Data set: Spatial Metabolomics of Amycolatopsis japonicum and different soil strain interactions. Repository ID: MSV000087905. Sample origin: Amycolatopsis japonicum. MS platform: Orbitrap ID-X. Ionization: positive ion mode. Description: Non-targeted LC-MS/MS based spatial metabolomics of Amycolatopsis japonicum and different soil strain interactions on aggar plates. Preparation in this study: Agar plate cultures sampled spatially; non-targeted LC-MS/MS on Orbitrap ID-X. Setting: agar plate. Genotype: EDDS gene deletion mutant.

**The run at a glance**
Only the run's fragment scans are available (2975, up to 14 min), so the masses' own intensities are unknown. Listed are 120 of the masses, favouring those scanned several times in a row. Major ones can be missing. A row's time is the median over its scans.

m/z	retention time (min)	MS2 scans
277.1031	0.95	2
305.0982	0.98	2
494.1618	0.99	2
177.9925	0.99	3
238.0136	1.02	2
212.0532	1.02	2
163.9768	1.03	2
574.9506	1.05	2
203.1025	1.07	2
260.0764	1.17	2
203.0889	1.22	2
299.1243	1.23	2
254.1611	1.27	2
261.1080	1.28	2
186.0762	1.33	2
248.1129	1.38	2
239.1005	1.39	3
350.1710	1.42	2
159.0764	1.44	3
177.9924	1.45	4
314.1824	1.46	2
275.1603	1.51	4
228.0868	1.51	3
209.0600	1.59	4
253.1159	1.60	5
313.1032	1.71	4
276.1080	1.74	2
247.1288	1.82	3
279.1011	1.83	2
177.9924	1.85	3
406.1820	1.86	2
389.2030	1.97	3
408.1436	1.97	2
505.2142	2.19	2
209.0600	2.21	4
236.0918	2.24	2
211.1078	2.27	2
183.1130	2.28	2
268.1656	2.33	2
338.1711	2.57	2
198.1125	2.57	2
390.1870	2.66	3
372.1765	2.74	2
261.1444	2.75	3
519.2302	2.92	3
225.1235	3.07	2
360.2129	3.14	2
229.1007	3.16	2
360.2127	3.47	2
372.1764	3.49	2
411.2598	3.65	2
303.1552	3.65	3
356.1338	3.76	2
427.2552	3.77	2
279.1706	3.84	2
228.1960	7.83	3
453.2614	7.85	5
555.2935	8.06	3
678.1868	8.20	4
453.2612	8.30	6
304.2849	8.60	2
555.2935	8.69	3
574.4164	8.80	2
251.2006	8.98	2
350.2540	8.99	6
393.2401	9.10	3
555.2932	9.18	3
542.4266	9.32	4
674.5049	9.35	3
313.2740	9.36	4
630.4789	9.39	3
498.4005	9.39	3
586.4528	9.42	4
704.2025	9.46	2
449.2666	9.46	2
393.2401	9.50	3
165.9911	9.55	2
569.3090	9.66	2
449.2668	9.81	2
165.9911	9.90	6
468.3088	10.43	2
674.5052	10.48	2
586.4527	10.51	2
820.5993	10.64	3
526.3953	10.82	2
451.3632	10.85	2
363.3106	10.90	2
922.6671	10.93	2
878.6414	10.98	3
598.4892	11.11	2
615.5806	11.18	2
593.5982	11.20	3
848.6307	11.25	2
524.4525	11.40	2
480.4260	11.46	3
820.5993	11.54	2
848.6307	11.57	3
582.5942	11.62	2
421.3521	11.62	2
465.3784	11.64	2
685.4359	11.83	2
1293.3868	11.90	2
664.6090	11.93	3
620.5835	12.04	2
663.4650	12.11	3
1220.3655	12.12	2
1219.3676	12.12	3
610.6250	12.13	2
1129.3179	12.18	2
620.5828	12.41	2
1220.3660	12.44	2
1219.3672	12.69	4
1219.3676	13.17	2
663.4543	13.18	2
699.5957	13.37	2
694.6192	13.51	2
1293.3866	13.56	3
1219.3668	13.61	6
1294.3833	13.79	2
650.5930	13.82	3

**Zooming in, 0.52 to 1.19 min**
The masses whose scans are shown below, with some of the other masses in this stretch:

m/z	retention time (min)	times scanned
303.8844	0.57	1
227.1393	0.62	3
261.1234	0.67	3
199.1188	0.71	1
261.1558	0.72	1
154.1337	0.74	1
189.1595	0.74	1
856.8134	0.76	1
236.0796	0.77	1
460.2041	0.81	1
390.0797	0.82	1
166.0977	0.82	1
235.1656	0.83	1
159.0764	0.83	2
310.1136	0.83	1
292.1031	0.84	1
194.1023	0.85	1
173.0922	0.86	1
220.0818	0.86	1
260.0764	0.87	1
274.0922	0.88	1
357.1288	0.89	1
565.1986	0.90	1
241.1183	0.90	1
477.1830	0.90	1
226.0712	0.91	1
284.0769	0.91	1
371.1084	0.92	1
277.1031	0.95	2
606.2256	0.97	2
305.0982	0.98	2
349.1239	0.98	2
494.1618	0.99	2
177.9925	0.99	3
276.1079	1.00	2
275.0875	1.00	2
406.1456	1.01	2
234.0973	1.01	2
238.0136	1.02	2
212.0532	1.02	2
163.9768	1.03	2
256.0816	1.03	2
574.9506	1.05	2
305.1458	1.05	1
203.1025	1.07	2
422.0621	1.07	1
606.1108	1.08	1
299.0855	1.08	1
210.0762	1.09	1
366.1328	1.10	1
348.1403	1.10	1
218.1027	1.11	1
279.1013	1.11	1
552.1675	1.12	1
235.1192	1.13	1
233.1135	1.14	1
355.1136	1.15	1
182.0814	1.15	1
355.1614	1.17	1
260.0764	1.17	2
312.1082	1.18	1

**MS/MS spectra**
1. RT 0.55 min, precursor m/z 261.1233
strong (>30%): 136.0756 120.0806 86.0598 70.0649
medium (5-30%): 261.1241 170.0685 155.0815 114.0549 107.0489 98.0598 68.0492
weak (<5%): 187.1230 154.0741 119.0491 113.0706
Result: Ion formula C14H17N2O3+; adduct and structure open.
Annotated peaks: m/z 261.1241 C14H17N2O3+ precursor; m/z 155.0815 C7H11N2O2+; m/z 136.0756 C8H10NO+; m/z 120.0806 C8H10N+; m/z 114.0549 C5H8NO2+; m/z 107.0489 C7H7O+; m/z 98.0598 C5H8NO+; m/z 86.0598 C4H8NO+; m/z 70.0649 C4H8N+; m/z 68.0492 C4H6N+

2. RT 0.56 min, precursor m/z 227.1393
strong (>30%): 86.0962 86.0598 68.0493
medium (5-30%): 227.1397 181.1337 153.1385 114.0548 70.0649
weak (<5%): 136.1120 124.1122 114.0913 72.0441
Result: Formula C11H18N2O3, ion [M+H]+. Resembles cyclo(L-Leu-L-4-Hyp) (CC(C)CC1NC(=O)C2CC(O)CN2C1=O) but not peak for peak; possibly an isomer.
Annotated peaks: m/z 227.1397 C11H19N2O3+ precursor; m/z 181.1337 C10H17N2O+ loss of CH2O2; m/z 153.1385 C9H17N2+ loss of C2H2O3; m/z 136.1120 C9H14N+ loss of C2H5NO3; m/z 114.0913 C6H12NO+; m/z 114.0548 C5H8NO2+; m/z 86.0962 C5H12N+; m/z 86.0598 C4H8NO+; m/z 68.0493 C4H6N+

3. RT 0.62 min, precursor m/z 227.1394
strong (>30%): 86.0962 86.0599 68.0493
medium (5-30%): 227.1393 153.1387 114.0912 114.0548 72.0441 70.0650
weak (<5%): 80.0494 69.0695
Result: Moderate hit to cyclo(L-Leu-L-4-Hyp), CC(C)CC1NC(=O)C2CC(O)CN2C1=O; C11H18N2O3 as [M+H]+. The formula is firmer than the structure.
Annotated peaks: m/z 227.1393 C11H19N2O3+ precursor; m/z 153.1387 C9H17N2+ loss of C2H2O3; m/z 114.0912 C6H12NO+; m/z 114.0548 C5H8NO2+; m/z 86.0962 C5H12N+; m/z 86.0599 C4H8NO+; m/z 80.0494 C5H6N+; m/z 72.0441 C3H6NO+; m/z 70.0650 C4H8N+; m/z 69.0695 C5H9+; m/z 68.0493 C4H6N+

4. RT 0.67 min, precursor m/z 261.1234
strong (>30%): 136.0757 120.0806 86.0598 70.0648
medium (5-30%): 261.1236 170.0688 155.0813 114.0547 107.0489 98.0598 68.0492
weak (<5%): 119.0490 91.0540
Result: Ion C14H17N2O3+, likely [M+H]+ of C14H16N2O3; structure open.
Annotated peaks: m/z 261.1236 C14H17N2O3+ precursor; m/z 155.0813 C7H11N2O2+; m/z 136.0757 C8H10NO+; m/z 120.0806 C8H10N+; m/z 119.0490 C8H7O+; m/z 114.0547 C5H8NO2+; m/z 107.0489 C7H7O+; m/z 98.0598 C5H8NO+; m/z 86.0598 C4H8NO+; m/z 70.0648 C4H8N+; m/z 68.0492 C4H6N+

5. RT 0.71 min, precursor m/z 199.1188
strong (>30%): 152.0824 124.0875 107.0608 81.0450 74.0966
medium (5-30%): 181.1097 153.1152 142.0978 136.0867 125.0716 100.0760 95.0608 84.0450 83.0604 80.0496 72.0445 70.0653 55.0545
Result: Ion C8H15N4O2+, likely [M+H]+ of C8H14N4O2; structure open.
Annotated peaks: m/z 152.0824 C7H10N3O+ loss of CH5NO; m/z 142.0978 C6H12N3O+ loss of C2H3NO; m/z 136.0867 C7H10N3+ loss of CH5NO2; m/z 125.0716 C6H9N2O+ loss of C2H6N2O; m/z 124.0875 C6H10N3+ loss of C2H5NO2; m/z 107.0608 C6H7N2+ loss of C2H8N2O2; m/z 100.0760 C5H10NO+ loss of C3H5N3O; m/z 95.0608 C5H7N2+; m/z 84.0450 C4H6NO+; m/z 83.0604 C4H7N2+; m/z 81.0450 C4H5N2+; m/z 80.0496 C5H6N+; m/z 74.0966 C4H12N+; m/z 72.0445 C3H6NO+; m/z 70.0653 C4H8N+; m/z 55.0545 C4H7+
Structure candidates for C8H14N4O2 [M+H]+, most likely first: NCC(=O)NC(CO)Cc1cnc[nH]1 0.35; not listed 0.65

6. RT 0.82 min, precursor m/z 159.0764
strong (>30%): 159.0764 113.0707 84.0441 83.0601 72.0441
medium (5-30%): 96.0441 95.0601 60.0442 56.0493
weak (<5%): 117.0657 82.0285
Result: Neutral formula C6H10N2O3 ([M+H]+); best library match 5-hydroxyectoine, SMILES CC1=NC(C(=O)O)C(O)CN1.
Annotated peaks: m/z 159.0764 C6H11N2O3+ precursor; m/z 117.0657 C4H9N2O2+ loss of C2H2O; m/z 113.0707 C5H9N2O+ loss of CH2O2; m/z 96.0441 C5H6NO+ loss of CH5NO2; m/z 95.0601 C5H7N2+ loss of CH2O2 + H2O; m/z 84.0441 C4H6NO+ loss of C2H5NO2; m/z 83.0601 C4H7N2+ loss of C2H4O3; m/z 72.0441 C3H6NO+ loss of C3H5NO2; m/z 60.0442 C2H6NO+ loss of C4H5NO2; m/z 56.0493 C3H6N+

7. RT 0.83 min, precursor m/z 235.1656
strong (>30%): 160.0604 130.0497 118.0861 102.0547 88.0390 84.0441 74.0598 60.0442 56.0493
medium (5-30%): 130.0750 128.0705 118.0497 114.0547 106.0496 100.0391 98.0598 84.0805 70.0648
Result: Best ion formula, uncertain: C10H23N2O4+.
Annotated peaks: m/z 128.0705 C6H10NO2+; m/z 118.0861 C5H12NO2+; m/z 118.0497 C4H8NO3+; m/z 114.0547 C5H8NO2+; m/z 106.0496 C3H8NO3+; m/z 102.0547 C4H8NO2+; m/z 100.0391 C4H6NO2+; m/z 98.0598 C5H8NO+; m/z 88.0390 C3H6NO2+; m/z 84.0805 C5H10N+; m/z 84.0441 C4H6NO+; m/z 74.0598 C3H8NO+; m/z 70.0648 C4H8N+; m/z 60.0442 C2H6NO+; m/z 56.0493 C3H6N+

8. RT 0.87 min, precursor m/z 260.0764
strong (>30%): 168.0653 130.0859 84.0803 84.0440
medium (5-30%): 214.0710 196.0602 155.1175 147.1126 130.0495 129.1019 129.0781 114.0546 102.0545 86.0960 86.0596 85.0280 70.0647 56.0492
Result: Ion C10H14NO7+, likely [M+H]+ of C10H13NO7; structure open.
Annotated peaks: m/z 214.0710 C9H12NO5+ loss of CH2O2; m/z 196.0602 C9H10NO4+ loss of CH2O2 + H2O; m/z 168.0653 C8H10NO3+ loss of C2H4O4; m/z 130.0859 C6H12NO2+; m/z 130.0495 C5H8NO3+; m/z 114.0546 C5H8NO2+; m/z 102.0545 C4H8NO2+; m/z 86.0596 C4H8NO+; m/z 85.0280 C4H5O2+; m/z 84.0803 C5H10N+; m/z 84.0440 C4H6NO+; m/z 70.0647 C4H8N+; m/z 56.0492 C3H6N+

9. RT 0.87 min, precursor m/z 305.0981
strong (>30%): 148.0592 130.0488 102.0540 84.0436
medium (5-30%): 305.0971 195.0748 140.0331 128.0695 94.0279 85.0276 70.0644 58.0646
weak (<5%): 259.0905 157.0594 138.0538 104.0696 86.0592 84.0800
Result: Ion C11H17N2O8+, likely [M+H]+ of C11H16N2O8; structure open. This scan alone may not settle the call.
Annotated peaks: m/z 305.0971 C11H17N2O8+ precursor; m/z 140.0331 C6H6NO3+; m/z 138.0538 C7H8NO2+; m/z 130.0488 C5H8NO3+; m/z 128.0695 C6H10NO2+; m/z 102.0540 C4H8NO2+; m/z 94.0279 C5H4NO+; m/z 86.0592 C4H8NO+; m/z 85.0276 C4H5O2+; m/z 84.0800 C5H10N+; m/z 84.0436 C4H6NO+; m/z 70.0644 C4H8N+; m/z 58.0646 C3H8N+

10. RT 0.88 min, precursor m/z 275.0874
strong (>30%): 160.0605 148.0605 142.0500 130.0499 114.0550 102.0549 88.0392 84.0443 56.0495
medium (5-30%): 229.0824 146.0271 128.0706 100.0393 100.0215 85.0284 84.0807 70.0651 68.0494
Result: Ion C10H15N2O7+, likely [M+H]+ of C10H14N2O7; structure open.
Annotated peaks: m/z 229.0824 C9H13N2O5+ loss of CH2O2; m/z 160.0605 C6H10NO4+; m/z 148.0605 C5H10NO4+; m/z 142.0500 C6H8NO3+; m/z 130.0499 C5H8NO3+; m/z 128.0706 C6H10NO2+; m/z 114.0550 C5H8NO2+; m/z 102.0549 C4H8NO2+; m/z 100.0393 C4H6NO2+; m/z 88.0392 C3H6NO2+; m/z 85.0284 C4H5O2+; m/z 84.0807 C5H10N+; m/z 84.0443 C4H6NO+; m/z 70.0651 C4H8N+; m/z 68.0494 C4H6N+; m/z 56.0495 C3H6N+

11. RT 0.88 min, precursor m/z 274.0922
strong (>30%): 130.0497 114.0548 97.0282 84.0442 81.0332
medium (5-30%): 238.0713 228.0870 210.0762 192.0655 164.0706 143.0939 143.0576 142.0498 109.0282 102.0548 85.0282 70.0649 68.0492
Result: Ion formula C11H16NO7+; adduct and structure open. Class: Carboxylic acids and derivatives.
Annotated peaks: m/z 238.0713 C11H12NO5+ loss of 2 H2O; m/z 228.0870 C10H14NO5+ loss of CH2O2; m/z 210.0762 C10H12NO4+ loss of CH2O2 + H2O; m/z 192.0655 C10H10NO3+; m/z 164.0706 C9H10NO2+; m/z 142.0498 C6H8NO3+; m/z 130.0497 C5H8NO3+; m/z 114.0548 C5H8NO2+; m/z 109.0282 C6H5O2+; m/z 102.0548 C4H8NO2+; m/z 97.0282 C5H5O2+; m/z 85.0282 C4H5O2+; m/z 84.0442 C4H6NO+; m/z 81.0332 C5H5O+; m/z 70.0649 C4H8N+; m/z 68.0492 C4H6N+
Structure candidates for C11H17NO8 [M+H-H2O]+, most likely first: O=C(O)C1CCC(=O)N1CC1(O)OCC(O)C(O)C1O 0.08; N-Fructosyl pyroglutamate, O=C(O)C1CCC(=O)N1CC1(O)OC(CO)C(O)C1O 0.04; not listed 0.88

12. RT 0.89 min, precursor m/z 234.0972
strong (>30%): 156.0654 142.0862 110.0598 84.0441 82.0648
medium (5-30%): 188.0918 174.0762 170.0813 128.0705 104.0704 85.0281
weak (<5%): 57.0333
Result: Ion C9H16NO6+, likely [M+H]+ of C9H15NO6; structure open. Class: Carboxylic acids and derivatives.
Annotated peaks: m/z 188.0918 C8H14NO4+ loss of CH2O2; m/z 174.0762 C7H12NO4+ loss of C2H4O2; m/z 170.0813 C8H12NO3+ loss of CH2O2 + H2O; m/z 156.0654 C7H10NO3+ loss of C2H6O3; m/z 142.0862 C7H12NO2+ loss of C2H4O4; m/z 128.0705 C6H10NO2+; m/z 110.0598 C6H8NO+; m/z 104.0704 C4H10NO2+; m/z 85.0281 C4H5O2+; m/z 84.0441 C4H6NO+; m/z 82.0648 C5H8N+
Structure candidates for C9H15NO6 [M+H]+, most likely first: COC(=O)C(C)NC(CCC(=O)O)C(=O)O (in silico) 0.15; not listed 0.85

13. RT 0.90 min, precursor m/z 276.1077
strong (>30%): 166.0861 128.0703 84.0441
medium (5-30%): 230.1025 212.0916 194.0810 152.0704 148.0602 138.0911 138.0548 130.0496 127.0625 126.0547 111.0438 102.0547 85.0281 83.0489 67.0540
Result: Ion C11H18NO7+, likely [M+H]+ of C11H17NO7; structure open. Class: Carboxylic acids and derivatives.
Annotated peaks: m/z 230.1025 C10H16NO5+ loss of CH2O2; m/z 212.0916 C10H14NO4+ loss of CH2O2 + H2O; m/z 194.0810 C10H12NO3+; m/z 166.0861 C9H12NO2+; m/z 152.0704 C8H10NO2+; m/z 148.0602 C5H10NO4+; m/z 138.0911 C8H12NO+; m/z 138.0548 C7H8NO2+; m/z 130.0496 C5H8NO3+; m/z 128.0703 C6H10NO2+; m/z 126.0547 C6H8NO2+; m/z 111.0438 C6H7O2+; m/z 102.0547 C4H8NO2+; m/z 85.0281 C4H5O2+; m/z 84.0441 C4H6NO+; m/z 83.0489 C5H7O+; m/z 67.0540 C5H7+

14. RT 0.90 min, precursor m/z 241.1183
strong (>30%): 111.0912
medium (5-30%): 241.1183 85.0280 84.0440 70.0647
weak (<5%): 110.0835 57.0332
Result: Ion formula C11H17N2O4+; adduct and structure open.
Annotated peaks: m/z 241.1183 C11H17N2O4+ precursor; m/z 111.0912 C6H11N2+; m/z 85.0280 C4H5O2+; m/z 84.0440 C4H6NO+; m/z 70.0647 C4H8N+; m/z 57.0332 C3H5O+

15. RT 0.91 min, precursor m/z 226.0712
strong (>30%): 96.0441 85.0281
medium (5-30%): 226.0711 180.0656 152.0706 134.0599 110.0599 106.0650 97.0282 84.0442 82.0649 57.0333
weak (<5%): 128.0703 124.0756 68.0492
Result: Ion formula C10H12NO5+; adduct and structure open.
Annotated peaks: m/z 226.0711 C10H12NO5+ precursor; m/z 180.0656 C9H10NO3+ loss of CH2O2; m/z 152.0706 C8H10NO2+ loss of C2H2O3; m/z 134.0599 C8H8NO+ loss of C2H4O4; m/z 110.0599 C6H8NO+; m/z 106.0650 C7H8N+; m/z 97.0282 C5H5O2+; m/z 96.0441 C5H6NO+; m/z 85.0281 C4H5O2+; m/z 84.0442 C4H6NO+; m/z 82.0649 C5H8N+; m/z 68.0492 C4H6N+; m/z 57.0333 C3H5O+

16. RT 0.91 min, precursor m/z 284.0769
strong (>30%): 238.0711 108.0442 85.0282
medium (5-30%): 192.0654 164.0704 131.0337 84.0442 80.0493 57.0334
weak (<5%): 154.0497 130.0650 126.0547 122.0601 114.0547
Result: Ion formula C12H14NO7+; adduct and structure open.
Annotated peaks: m/z 238.0711 C11H12NO5+ loss of CH2O2; m/z 192.0654 C10H10NO3+ loss of C2H4O4; m/z 164.0704 C9H10NO2+; m/z 131.0337 C5H7O4+; m/z 114.0547 C5H8NO2+; m/z 108.0442 C6H6NO+; m/z 85.0282 C4H5O2+; m/z 84.0442 C4H6NO+; m/z 80.0493 C5H6N+; m/z 57.0334 C3H5O+

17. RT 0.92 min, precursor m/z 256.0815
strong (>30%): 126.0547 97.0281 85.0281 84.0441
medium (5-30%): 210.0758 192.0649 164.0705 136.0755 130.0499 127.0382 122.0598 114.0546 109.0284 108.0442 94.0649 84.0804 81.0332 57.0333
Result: Ion formula C11H14NO6+; adduct and structure open.
Annotated peaks: m/z 210.0758 C10H12NO4+ loss of CH2O2; m/z 192.0649 C10H10NO3+ loss of CH2O2 + H2O; m/z 164.0705 C9H10NO2+ loss of C2H4O4; m/z 136.0755 C8H10NO+; m/z 130.0499 C5H8NO3+; m/z 127.0382 C6H7O3+; m/z 126.0547 C6H8NO2+; m/z 122.0598 C7H8NO+; m/z 114.0546 C5H8NO2+; m/z 109.0284 C6H5O2+; m/z 108.0442 C6H6NO+; m/z 97.0281 C5H5O2+; m/z 94.0649 C6H8N+; m/z 85.0281 C4H5O2+; m/z 84.0804 C5H10N+; m/z 84.0441 C4H6NO+; m/z 81.0332 C5H5O+; m/z 57.0333 C3H5O+

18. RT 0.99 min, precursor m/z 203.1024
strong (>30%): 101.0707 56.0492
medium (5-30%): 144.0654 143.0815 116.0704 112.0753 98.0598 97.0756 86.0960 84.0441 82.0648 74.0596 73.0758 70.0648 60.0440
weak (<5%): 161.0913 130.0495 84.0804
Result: Ion C8H15N2O4+, likely [M+H]+ of C8H14N2O4; structure open. Class: Carboxylic acids and derivatives.
Annotated peaks: m/z 161.0913 C6H13N2O3+ loss of C2H2O; m/z 144.0654 C6H10NO3+ loss of C2H5NO; m/z 143.0815 C6H11N2O2+ loss of C2H4O2; m/z 130.0495 C5H8NO3+ loss of C3H7NO; m/z 116.0704 C5H10NO2+ loss of C3H5NO2; m/z 112.0753 C6H10NO+ loss of C2H5NO3; m/z 101.0707 C4H9N2O+; m/z 98.0598 C5H8NO+; m/z 97.0756 C5H9N2+; m/z 86.0960 C5H12N+; m/z 84.0804 C5H10N+; m/z 84.0441 C4H6NO+; m/z 82.0648 C5H8N+; m/z 74.0596 C3H8NO+; m/z 73.0758 C3H9N2+; m/z 70.0648 C4H8N+; m/z 60.0440 C2H6NO+; m/z 56.0492 C3H6N+

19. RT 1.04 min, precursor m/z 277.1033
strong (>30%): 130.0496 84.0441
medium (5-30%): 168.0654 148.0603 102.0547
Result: Putatively .gamma.-Glutamyl-L-glutamic Acid (C10H16N2O7, [M+H]+): NC(CCC(=O)NC(CCC(=O)O)C(=O)O)C(=O)O.
Annotated peaks: m/z 168.0654 C8H10NO3+; m/z 148.0603 C5H10NO4+ (piece *NC(CCC(=O)O)C(=O)O); m/z 130.0496 C5H8NO3+ (piece *C(=O)CCC(N)C(=O)O); m/z 102.0547 C4H8NO2+ (piece *CCC(N)C(=O)O); m/z 84.0441 C4H6NO+

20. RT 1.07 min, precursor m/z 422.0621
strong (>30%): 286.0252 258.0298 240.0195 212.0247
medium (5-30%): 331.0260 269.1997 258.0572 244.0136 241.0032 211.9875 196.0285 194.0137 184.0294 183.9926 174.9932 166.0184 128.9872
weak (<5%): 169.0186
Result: Formula: undetermined. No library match.

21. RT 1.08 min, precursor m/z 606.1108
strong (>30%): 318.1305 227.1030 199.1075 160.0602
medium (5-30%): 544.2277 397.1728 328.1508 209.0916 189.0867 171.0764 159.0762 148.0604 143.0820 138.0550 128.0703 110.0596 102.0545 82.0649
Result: Low-mass fragments fit 171.0764 C7H11N2O3+, 160.0602 C6H10NO4+, 159.0762 C6H11N2O3+, 148.0604 C5H10NO4+, 138.0550 C7H8NO2+, 128.0703 C6H10NO2+, 110.0596 C6H8NO+, 102.0545 C4H8NO2+, 82.0649 C5H8N+. Ranked ion formulas (unconfirmed): C18H30N3O16P2+ 0.23. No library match.

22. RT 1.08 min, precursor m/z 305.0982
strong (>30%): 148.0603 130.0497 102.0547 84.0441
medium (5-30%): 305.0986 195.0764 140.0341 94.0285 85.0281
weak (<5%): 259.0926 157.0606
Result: Ion C11H17N2O8+, likely [M+H]+ of C11H16N2O8; structure open.
Annotated peaks: m/z 305.0986 C11H17N2O8+ precursor; m/z 195.0764 C9H11N2O3+; m/z 157.0606 C6H9N2O3+; m/z 148.0603 C5H10NO4+; m/z 140.0341 C6H6NO3+; m/z 130.0497 C5H8NO3+; m/z 102.0547 C4H8NO2+; m/z 94.0285 C5H4NO+; m/z 85.0281 C4H5O2+; m/z 84.0441 C4H6NO+
Structure candidates for C11H16N2O8 [M+H]+, most likely first: NC(CCC(=O)O)C(=O)C(=O)NC(CCC(=O)O)C(=O)O 0.05; O=C(O)CCC(N=CNC(CCC(=O)O)C(=O)O)C(=O)O (in silico) 0.05; not listed 0.90

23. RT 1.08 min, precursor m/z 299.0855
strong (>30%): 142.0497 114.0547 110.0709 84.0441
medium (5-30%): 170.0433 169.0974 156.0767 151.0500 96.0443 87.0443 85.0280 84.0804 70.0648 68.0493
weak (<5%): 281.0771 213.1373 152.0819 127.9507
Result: Low-mass fragments fit 169.0974 C8H13N2O2+, 156.0767 C6H10N3O2+, 142.0497 C6H8NO3+, 114.0547 C5H8NO2+, 110.0709 C5H8N3+, 96.0443 C5H6NO+, 87.0443 C4H7O2+, 85.0280 C4H5O2+, 84.0804 C5H10N+, 84.0441 C4H6NO+, 70.0648 C4H8N+, 68.0493 C4H6N+. Possible markers: 110.0709 (histidine immonium), 84.0804 (lysine or pipecolate immonium), 84.0441 (glutamate or glutamine fragment). Ranked ion formulas (unconfirmed): C10H16N2NaO7+ 0.16. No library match.

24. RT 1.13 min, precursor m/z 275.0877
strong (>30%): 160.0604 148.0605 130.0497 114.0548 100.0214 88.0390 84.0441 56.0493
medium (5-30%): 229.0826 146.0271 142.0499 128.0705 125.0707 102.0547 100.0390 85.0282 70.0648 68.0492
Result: Ion C10H15N2O7+, likely [M+H]+ of C10H14N2O7; structure open.
Annotated peaks: m/z 229.0826 C9H13N2O5+ loss of CH2O2; m/z 160.0604 C6H10NO4+; m/z 148.0605 C5H10NO4+; m/z 142.0499 C6H8NO3+; m/z 130.0497 C5H8NO3+; m/z 128.0705 C6H10NO2+; m/z 125.0707 C6H9N2O+; m/z 114.0548 C5H8NO2+; m/z 102.0547 C4H8NO2+; m/z 100.0390 C4H6NO2+; m/z 88.0390 C3H6NO2+; m/z 85.0282 C4H5O2+; m/z 84.0441 C4H6NO+; m/z 70.0648 C4H8N+; m/z 68.0492 C4H6N+; m/z 56.0493 C3H6N+

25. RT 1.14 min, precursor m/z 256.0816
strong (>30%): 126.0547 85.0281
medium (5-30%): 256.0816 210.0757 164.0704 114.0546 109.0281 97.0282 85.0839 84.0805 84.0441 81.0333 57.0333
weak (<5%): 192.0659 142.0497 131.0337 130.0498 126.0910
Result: Ion formula C11H14NO6+; adduct and structure open.
Annotated peaks: m/z 256.0816 C11H14NO6+ precursor; m/z 210.0757 C10H12NO4+ loss of CH2O2; m/z 192.0659 C10H10NO3+ loss of CH2O2 + H2O; m/z 164.0704 C9H10NO2+ loss of C2H4O4; m/z 142.0497 C6H8NO3+; m/z 131.0337 C5H7O4+; m/z 130.0498 C5H8NO3+; m/z 126.0547 C6H8NO2+; m/z 114.0546 C5H8NO2+; m/z 109.0281 C6H5O2+; m/z 97.0282 C5H5O2+; m/z 85.0281 C4H5O2+; m/z 84.0805 C5H10N+; m/z 84.0441 C4H6NO+; m/z 81.0333 C5H5O+; m/z 57.0333 C3H5O+

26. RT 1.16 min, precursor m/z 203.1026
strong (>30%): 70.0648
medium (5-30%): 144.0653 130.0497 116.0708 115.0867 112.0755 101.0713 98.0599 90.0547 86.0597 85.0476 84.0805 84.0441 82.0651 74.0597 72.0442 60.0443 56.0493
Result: Ion C8H15N2O4+, likely [M+H]+ of C8H14N2O4; structure open.
Annotated peaks: m/z 144.0653 C6H10NO3+ loss of C2H5NO; m/z 130.0497 C5H8NO3+ loss of C3H7NO; m/z 116.0708 C5H10NO2+ loss of C3H5NO2; m/z 115.0867 C5H11N2O+ loss of C3H4O3; m/z 112.0755 C6H10NO+ loss of C2H5NO3; m/z 101.0713 C4H9N2O+; m/z 98.0599 C5H8NO+; m/z 90.0547 C3H8NO2+; m/z 86.0597 C4H8NO+; m/z 84.0805 C5H10N+; m/z 84.0441 C4H6NO+; m/z 82.0651 C5H8N+; m/z 74.0597 C3H8NO+; m/z 72.0442 C3H6NO+; m/z 70.0648 C4H8N+; m/z 60.0443 C2H6NO+; m/z 56.0493 C3H6N+

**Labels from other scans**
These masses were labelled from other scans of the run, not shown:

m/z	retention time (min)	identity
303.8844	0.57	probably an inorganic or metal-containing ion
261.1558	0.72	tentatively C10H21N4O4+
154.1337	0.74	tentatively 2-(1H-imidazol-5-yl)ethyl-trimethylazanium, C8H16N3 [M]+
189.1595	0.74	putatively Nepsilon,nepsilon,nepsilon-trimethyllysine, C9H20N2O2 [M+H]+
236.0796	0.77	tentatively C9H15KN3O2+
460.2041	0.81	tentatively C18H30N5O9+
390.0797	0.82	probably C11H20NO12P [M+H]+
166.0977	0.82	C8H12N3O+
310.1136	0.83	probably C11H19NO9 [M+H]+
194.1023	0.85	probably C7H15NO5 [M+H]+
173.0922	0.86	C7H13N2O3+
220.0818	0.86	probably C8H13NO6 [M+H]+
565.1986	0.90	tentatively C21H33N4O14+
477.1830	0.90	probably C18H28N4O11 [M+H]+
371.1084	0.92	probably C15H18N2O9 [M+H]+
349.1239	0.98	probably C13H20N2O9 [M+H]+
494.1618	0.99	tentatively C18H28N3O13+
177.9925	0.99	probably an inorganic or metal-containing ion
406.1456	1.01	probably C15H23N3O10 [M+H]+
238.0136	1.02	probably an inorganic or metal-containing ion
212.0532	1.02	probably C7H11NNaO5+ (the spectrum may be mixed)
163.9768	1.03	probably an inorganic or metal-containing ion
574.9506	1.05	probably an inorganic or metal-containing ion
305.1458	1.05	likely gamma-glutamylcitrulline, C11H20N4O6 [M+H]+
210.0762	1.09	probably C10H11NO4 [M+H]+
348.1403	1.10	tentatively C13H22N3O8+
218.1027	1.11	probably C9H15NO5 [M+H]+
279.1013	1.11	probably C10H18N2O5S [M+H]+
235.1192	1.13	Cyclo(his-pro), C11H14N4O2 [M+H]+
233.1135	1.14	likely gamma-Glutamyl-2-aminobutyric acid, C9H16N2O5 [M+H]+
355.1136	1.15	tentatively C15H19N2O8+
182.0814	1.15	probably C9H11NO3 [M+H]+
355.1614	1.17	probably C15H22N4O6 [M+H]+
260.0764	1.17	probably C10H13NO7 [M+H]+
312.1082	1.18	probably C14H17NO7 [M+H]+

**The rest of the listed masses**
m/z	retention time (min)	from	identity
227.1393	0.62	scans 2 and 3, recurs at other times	tentatively cyclo(L-Leu-L-4-Hyp) or an isomer, C11H18N2O3 [M+H]+ (perhaps background, or a peak's tail)
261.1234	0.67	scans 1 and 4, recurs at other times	probably C14H16N2O3 [M+H]+ (perhaps background, or a peak's tail)
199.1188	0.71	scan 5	probably C8H14N4O2 [M+H]+
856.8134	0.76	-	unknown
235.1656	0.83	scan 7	tentatively C10H23N2O4+
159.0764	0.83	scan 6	putatively 5-hydroxyectoine, C6H10N2O3 [M+H]+
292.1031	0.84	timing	probably [M+H-H2O]+ of the molecule that gives 310.1136 (C11H19NO9)
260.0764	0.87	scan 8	probably C10H13NO7 [M+H]+
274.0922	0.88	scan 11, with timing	probably [M+H-2H2O]+ of the molecule that gives 310.1136 (C11H19NO9)
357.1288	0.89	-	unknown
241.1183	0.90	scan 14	C11H17N2O4+
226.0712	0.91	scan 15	C10H12NO5+
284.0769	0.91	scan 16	C12H14NO7+
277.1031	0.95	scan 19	putatively .gamma.-Glutamyl-L-glutamic Acid, C10H16N2O7 [M+H]+
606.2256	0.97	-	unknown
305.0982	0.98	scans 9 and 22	probably C11H16N2O8 [M+H]+
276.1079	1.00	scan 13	probably C11H17NO7 [M+H]+
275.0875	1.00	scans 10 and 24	probably C10H14N2O7 [M+H]+
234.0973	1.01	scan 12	probably C9H15NO6 [M+H]+
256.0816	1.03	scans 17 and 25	C11H14NO6+
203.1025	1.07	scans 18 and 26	probably C8H14N2O4 [M+H]+
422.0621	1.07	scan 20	unknown
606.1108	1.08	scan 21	unknown
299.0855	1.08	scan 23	unknown
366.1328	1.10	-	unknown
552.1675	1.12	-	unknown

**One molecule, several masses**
- At 0.83 min, 3 masses probably come from one molecule, C11H19NO9: 310.1136 [M+H]+, 292.1031 [M+H-H2O]+ and 274.0922 [M+H-2H2O]+.